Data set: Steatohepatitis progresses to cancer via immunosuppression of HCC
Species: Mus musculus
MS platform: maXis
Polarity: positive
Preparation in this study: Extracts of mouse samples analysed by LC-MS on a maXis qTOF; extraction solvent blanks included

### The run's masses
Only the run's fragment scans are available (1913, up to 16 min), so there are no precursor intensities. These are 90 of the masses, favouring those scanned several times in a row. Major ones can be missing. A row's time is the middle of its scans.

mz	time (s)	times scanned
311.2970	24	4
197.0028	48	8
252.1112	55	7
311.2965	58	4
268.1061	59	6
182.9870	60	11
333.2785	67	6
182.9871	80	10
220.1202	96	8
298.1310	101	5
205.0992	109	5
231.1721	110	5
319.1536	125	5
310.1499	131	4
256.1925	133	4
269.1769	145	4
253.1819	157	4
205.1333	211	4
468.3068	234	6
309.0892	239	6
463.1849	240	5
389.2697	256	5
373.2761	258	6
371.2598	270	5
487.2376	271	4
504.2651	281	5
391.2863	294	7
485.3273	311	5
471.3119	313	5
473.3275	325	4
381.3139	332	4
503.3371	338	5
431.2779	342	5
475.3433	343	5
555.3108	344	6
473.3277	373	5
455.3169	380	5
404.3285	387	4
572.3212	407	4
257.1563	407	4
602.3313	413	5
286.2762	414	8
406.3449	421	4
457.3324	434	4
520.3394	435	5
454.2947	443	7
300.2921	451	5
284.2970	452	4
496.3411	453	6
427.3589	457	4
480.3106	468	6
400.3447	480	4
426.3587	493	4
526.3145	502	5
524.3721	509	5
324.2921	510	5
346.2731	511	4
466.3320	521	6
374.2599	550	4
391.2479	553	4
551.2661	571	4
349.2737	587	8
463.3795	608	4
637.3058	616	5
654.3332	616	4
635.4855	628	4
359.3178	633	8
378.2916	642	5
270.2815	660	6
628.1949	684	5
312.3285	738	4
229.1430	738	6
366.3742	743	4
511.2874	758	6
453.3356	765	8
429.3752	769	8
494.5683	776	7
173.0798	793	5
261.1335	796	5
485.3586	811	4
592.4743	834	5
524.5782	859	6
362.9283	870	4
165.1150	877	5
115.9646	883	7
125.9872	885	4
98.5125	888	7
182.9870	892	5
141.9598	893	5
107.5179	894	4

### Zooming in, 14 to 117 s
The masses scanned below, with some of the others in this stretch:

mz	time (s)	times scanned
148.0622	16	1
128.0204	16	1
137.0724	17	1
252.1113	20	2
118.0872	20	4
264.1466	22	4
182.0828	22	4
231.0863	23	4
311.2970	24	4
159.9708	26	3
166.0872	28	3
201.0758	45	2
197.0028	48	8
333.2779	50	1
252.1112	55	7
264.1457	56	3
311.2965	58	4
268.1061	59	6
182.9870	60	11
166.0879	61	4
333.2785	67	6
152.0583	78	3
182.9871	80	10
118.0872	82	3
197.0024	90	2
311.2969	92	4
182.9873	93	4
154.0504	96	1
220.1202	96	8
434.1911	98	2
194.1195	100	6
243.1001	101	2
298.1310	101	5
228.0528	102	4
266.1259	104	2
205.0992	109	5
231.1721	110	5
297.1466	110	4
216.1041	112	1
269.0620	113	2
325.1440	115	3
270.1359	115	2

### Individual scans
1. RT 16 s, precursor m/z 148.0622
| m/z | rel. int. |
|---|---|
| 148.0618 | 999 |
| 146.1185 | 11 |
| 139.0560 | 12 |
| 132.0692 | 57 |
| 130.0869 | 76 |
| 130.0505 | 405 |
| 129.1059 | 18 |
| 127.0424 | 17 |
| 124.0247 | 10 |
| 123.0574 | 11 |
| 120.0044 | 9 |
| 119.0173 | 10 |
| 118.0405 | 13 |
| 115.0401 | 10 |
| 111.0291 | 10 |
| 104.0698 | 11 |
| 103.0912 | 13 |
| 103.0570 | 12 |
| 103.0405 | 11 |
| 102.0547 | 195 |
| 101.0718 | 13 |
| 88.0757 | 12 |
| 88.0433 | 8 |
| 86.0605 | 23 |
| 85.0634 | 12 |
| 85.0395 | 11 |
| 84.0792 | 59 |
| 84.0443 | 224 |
Assigned product ions: 130.0505 C5H8NO3+, 102.0547 C4H8NO2+, 86.0605 C4H8NO+, 84.0443 C4H6NO+. Best structure, with high confidence: glutamic acid, NC(CCC(=O)O)C(=O)O (C5H9NO4, [M+H]+). Likely class: Carboxylic acids and derivatives.
Ranked candidates for C5H9NO4 [M+H]+:
glutamic acid, NC(CCC(=O)O)C(=O)O, p=0.90
something else, p=0.10

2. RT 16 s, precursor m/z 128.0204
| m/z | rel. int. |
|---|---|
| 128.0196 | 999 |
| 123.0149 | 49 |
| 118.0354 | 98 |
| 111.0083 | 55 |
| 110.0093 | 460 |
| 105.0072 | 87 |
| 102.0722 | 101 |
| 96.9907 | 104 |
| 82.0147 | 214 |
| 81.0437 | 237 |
Mass differences fit H2O to 110.0093, CH2O2 to 82.0147.

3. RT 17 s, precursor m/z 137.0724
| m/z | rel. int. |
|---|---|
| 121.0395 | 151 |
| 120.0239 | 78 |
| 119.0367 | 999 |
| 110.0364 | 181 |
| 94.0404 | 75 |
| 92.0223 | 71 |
Formula candidates: C7H9N2O+ 0.19.

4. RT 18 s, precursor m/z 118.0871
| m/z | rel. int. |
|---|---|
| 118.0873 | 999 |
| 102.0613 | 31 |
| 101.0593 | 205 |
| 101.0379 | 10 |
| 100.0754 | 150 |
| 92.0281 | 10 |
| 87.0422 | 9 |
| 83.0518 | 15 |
Assigned ions: 101.0593 C5H9O2+, 100.0754 C5H10NO+. The ion is C5H12NO2+.

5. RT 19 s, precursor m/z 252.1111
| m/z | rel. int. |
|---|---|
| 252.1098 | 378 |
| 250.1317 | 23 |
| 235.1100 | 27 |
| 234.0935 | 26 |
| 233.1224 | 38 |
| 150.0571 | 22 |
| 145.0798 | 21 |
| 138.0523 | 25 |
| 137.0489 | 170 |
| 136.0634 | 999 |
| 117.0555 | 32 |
[M+H]+ of C10H13N5O3; best candidate, uncertain: Deoxyadenosine, Nc1ncnc2c1ncn2C1CC(O)C(CO)O1.
Ranked candidates for C10H13N5O3 [M+H]+:
Deoxyadenosine, Nc1ncnc2c1ncn2C1CC(O)C(CO)O1, p=0.58
5'-deoxyadenosine, CC1OC(n2cnc3c(N)ncnc32)C(O)C1O, p=0.04
cordycepin, Nc1ncnc2c1ncn2C1OC(CO)CC1O, p=0.04
something else, p=0.34

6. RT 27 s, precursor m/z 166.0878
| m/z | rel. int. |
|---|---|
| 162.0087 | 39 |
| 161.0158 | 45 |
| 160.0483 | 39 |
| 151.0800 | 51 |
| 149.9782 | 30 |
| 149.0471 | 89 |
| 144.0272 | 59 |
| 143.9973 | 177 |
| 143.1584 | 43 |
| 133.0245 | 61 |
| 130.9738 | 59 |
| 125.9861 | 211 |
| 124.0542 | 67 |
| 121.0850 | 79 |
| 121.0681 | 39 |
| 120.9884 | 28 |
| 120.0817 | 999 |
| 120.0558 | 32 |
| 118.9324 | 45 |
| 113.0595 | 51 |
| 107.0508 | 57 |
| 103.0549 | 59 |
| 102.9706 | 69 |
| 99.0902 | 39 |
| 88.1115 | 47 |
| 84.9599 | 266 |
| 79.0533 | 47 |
Assigned ions: 120.0817 C8H10N+, 113.0595 C6H9O2+, 103.0549 C8H7+. Best structure, with high confidence: Phenylalanine, NC(Cc1ccccc1)C(=O)O (C9H11NO2, [M+H]+). Likely class: Carboxylic acids and derivatives.
Ranked candidates for C9H11NO2 [M+H]+:
Phenylalanine, NC(Cc1ccccc1)C(=O)O, p=0.94
something else, p=0.06

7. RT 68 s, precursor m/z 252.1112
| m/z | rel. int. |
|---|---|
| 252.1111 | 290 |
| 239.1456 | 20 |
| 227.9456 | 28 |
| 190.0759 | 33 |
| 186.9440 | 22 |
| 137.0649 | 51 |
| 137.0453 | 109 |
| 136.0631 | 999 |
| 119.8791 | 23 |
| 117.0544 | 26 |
Likely formula C10H13N5O3 ([M+H]+, ion C10H14N5O3+). This scan alone may not settle the call.

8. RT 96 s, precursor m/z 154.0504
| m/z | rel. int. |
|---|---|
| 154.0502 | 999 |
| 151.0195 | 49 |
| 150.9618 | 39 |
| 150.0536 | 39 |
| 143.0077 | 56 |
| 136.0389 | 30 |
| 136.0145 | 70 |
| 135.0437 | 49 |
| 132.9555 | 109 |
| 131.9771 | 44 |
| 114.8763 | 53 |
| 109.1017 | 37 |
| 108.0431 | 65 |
Likely formula C7H7NO3 ([M+H]+, ion C7H8NO3+).

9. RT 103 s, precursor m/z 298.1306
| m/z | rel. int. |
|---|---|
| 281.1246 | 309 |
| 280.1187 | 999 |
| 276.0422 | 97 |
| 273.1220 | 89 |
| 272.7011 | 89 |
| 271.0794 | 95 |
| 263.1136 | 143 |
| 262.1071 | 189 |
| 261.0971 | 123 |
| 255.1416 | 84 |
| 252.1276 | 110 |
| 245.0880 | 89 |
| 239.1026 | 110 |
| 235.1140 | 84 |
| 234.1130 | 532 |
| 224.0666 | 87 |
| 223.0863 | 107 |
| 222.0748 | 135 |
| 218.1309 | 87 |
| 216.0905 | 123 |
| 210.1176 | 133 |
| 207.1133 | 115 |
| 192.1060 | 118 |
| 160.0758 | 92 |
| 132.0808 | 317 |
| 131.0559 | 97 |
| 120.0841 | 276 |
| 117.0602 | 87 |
Likely formula C14H19NO6 ([M+H]+, ion C14H20NO6+). Likely class: Carboxylic acids and derivatives. This scan alone may not settle the call.
Ranked candidates for C14H19NO6 [M+H]+:
O=C(O)C(Cc1ccccc1)NCC(=O)C(O)C(O)CO, p=0.11
something else, p=0.89

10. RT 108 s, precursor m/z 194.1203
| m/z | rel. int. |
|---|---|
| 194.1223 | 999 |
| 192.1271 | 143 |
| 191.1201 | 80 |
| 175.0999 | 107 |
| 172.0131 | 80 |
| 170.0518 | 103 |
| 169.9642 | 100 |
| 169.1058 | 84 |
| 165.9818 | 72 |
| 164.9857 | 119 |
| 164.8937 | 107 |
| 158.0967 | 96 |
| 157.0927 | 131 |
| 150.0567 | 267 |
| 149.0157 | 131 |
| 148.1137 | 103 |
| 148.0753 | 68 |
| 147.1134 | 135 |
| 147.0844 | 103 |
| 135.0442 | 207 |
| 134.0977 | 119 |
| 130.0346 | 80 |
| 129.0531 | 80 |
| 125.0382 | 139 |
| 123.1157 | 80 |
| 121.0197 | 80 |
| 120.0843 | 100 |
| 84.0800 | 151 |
Mass differences fit CH2O2 to 148.1137, C2H4O2 to 134.0977.

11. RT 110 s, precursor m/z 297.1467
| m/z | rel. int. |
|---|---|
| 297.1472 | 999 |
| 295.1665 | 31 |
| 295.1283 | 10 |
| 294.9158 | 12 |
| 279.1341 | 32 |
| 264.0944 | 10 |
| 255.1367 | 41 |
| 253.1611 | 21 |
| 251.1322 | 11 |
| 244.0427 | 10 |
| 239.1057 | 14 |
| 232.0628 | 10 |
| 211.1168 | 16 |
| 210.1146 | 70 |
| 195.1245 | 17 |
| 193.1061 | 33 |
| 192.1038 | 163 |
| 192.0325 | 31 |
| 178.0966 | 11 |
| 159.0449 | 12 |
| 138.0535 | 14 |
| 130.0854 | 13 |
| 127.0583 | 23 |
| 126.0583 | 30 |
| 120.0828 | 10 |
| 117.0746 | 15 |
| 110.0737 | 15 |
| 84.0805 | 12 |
The ion is C14H21N2O5+. This scan alone may not settle the call.

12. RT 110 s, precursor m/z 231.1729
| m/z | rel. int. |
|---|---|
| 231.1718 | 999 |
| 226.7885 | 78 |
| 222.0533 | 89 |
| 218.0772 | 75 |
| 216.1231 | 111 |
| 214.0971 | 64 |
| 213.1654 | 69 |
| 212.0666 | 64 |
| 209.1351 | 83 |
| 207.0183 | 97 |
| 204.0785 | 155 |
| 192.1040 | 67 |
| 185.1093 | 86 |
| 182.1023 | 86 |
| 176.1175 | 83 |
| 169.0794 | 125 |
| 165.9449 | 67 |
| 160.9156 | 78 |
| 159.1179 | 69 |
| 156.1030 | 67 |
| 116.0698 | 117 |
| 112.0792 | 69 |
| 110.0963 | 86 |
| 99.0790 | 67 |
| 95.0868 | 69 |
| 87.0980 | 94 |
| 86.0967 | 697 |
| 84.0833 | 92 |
The ion is C11H23N2O3+. This scan alone may not settle the call.

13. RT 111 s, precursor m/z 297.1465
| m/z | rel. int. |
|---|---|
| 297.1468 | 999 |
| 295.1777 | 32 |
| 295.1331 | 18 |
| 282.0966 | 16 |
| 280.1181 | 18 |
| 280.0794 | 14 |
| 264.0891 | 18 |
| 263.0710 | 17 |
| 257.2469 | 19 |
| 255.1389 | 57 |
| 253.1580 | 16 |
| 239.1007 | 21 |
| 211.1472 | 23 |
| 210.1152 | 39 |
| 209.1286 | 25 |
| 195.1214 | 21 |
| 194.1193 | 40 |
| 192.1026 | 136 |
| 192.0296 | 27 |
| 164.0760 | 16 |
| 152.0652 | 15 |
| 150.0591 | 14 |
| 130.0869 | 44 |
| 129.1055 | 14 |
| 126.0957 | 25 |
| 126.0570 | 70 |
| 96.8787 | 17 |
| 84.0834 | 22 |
The ion is C14H21N2O5+. This scan alone may not settle the call.

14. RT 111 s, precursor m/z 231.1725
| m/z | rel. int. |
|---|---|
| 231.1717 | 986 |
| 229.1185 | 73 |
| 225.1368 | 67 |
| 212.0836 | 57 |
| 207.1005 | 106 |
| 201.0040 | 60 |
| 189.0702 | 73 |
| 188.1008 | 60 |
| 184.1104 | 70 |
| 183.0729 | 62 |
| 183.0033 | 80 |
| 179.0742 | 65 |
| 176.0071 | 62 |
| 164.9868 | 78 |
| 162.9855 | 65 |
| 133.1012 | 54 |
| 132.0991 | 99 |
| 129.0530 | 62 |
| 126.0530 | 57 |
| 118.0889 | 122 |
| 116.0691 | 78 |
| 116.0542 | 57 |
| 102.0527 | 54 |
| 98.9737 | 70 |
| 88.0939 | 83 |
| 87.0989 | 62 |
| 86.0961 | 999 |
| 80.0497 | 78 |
Likely formula C11H22N2O3 ([M+H]+, ion C11H23N2O3+). Likely class: Carboxylic acids and derivatives. This scan alone may not settle the call.
Ranked candidates for C11H22N2O3 [M+H]+:
CCCCNCC(=O)NC(C(=O)O)C(C)C, p=0.27
Leucylvaline, CC(C)CC(N)C(=O)NC(C(=O)O)C(C)C, p=0.10
H-Ile-Val-OH, CCC(C)C(N)C(=O)NC(C(=O)O)C(C)C, p=0.06
Valylleucine, CC(C)CC(NC(=O)C(N)C(C)C)C(=O)O, p=0.03
something else, p=0.54

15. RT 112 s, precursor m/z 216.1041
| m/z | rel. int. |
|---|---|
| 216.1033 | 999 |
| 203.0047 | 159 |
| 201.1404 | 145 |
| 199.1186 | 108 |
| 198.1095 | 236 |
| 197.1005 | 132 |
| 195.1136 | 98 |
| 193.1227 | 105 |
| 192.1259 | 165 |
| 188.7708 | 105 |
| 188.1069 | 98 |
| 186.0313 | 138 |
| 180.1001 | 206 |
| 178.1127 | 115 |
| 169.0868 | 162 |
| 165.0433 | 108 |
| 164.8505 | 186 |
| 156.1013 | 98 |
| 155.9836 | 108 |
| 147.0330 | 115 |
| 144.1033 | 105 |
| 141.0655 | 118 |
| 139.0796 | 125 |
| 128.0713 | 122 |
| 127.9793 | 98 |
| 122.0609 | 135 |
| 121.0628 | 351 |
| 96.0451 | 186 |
Ion formula probably C13H14NO2+. This scan alone may not settle the call.

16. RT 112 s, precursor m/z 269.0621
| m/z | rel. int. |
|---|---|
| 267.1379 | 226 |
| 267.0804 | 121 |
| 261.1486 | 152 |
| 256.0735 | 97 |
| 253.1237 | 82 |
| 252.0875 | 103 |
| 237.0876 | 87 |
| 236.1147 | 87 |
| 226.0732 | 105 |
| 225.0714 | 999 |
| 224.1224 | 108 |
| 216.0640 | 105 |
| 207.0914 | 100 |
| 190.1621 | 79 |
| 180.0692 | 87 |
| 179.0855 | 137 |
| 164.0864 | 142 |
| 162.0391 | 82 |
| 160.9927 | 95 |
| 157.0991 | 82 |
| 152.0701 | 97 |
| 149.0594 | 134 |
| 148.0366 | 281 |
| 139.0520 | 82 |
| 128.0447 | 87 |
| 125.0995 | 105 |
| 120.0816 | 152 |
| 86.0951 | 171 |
Mass differences fit CO2 to 225.0714.

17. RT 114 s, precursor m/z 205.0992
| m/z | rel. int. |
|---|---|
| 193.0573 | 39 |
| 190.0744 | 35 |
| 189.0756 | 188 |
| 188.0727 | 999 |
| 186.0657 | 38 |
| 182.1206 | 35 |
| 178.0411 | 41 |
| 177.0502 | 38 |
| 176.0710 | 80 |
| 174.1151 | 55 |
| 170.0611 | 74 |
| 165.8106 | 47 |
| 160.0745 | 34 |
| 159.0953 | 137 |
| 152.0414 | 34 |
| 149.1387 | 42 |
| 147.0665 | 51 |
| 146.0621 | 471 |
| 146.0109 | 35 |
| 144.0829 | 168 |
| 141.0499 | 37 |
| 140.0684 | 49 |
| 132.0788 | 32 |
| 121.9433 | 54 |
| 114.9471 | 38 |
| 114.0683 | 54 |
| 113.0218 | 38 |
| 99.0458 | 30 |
The ion is C11H13N2O2+. This scan alone may not settle the call.

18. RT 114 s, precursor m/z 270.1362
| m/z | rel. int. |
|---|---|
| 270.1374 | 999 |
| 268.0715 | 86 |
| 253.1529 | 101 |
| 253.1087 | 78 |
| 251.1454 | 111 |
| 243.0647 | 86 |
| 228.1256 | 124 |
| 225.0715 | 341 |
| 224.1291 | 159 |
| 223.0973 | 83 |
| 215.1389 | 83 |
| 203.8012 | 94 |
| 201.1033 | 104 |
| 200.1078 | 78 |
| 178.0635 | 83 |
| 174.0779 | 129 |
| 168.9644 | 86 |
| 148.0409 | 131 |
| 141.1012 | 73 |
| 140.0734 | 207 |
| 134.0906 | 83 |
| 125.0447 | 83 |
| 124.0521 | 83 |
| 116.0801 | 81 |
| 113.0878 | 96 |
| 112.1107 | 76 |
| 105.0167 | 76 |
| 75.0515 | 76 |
Mass differences fit NH3 to 253.1087, C2H2O to 228.1256, CH2O2 to 224.1291. By mass alone: 116.0801 C4H10N3O+, 112.1107 C7H14N+.

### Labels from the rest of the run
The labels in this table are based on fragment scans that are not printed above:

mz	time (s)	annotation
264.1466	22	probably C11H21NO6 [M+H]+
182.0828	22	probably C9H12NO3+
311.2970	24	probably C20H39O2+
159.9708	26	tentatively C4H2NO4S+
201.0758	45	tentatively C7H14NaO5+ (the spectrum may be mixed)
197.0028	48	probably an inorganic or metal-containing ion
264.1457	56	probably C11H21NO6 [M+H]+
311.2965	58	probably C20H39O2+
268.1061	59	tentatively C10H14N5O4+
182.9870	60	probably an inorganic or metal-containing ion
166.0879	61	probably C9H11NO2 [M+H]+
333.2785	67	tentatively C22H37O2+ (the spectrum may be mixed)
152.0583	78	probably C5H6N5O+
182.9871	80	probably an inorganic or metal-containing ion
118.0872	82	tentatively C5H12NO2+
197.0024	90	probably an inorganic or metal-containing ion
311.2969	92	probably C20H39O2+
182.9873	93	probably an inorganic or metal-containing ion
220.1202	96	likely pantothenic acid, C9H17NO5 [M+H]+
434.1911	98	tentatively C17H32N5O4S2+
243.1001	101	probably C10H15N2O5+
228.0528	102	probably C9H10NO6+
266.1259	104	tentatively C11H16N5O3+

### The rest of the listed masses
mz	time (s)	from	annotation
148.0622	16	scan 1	glutamic acid, C5H9NO4 [M+H]+
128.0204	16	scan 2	unlabelled
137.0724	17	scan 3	unlabelled
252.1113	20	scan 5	tentatively Deoxyadenosine, C10H13N5O3 [M+H]+
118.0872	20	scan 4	C5H12NO2+
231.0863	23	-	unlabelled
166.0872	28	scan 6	Phenylalanine, C9H11NO2 [M+H]+
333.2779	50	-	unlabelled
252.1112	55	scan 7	probably C10H13N5O3 [M+H]+
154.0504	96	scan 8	probably C7H7NO3 [M+H]+
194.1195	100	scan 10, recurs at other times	unlabelled (perhaps background, or a peak's tail)
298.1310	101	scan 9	probably C14H19NO6 [M+H]+
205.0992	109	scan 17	probably C11H13N2O2+
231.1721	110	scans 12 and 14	probably C11H22N2O3 [M+H]+
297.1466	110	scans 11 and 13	probably C14H21N2O5+
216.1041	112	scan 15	tentatively C13H14NO2+
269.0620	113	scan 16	unlabelled
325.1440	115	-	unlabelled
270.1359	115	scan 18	unlabelled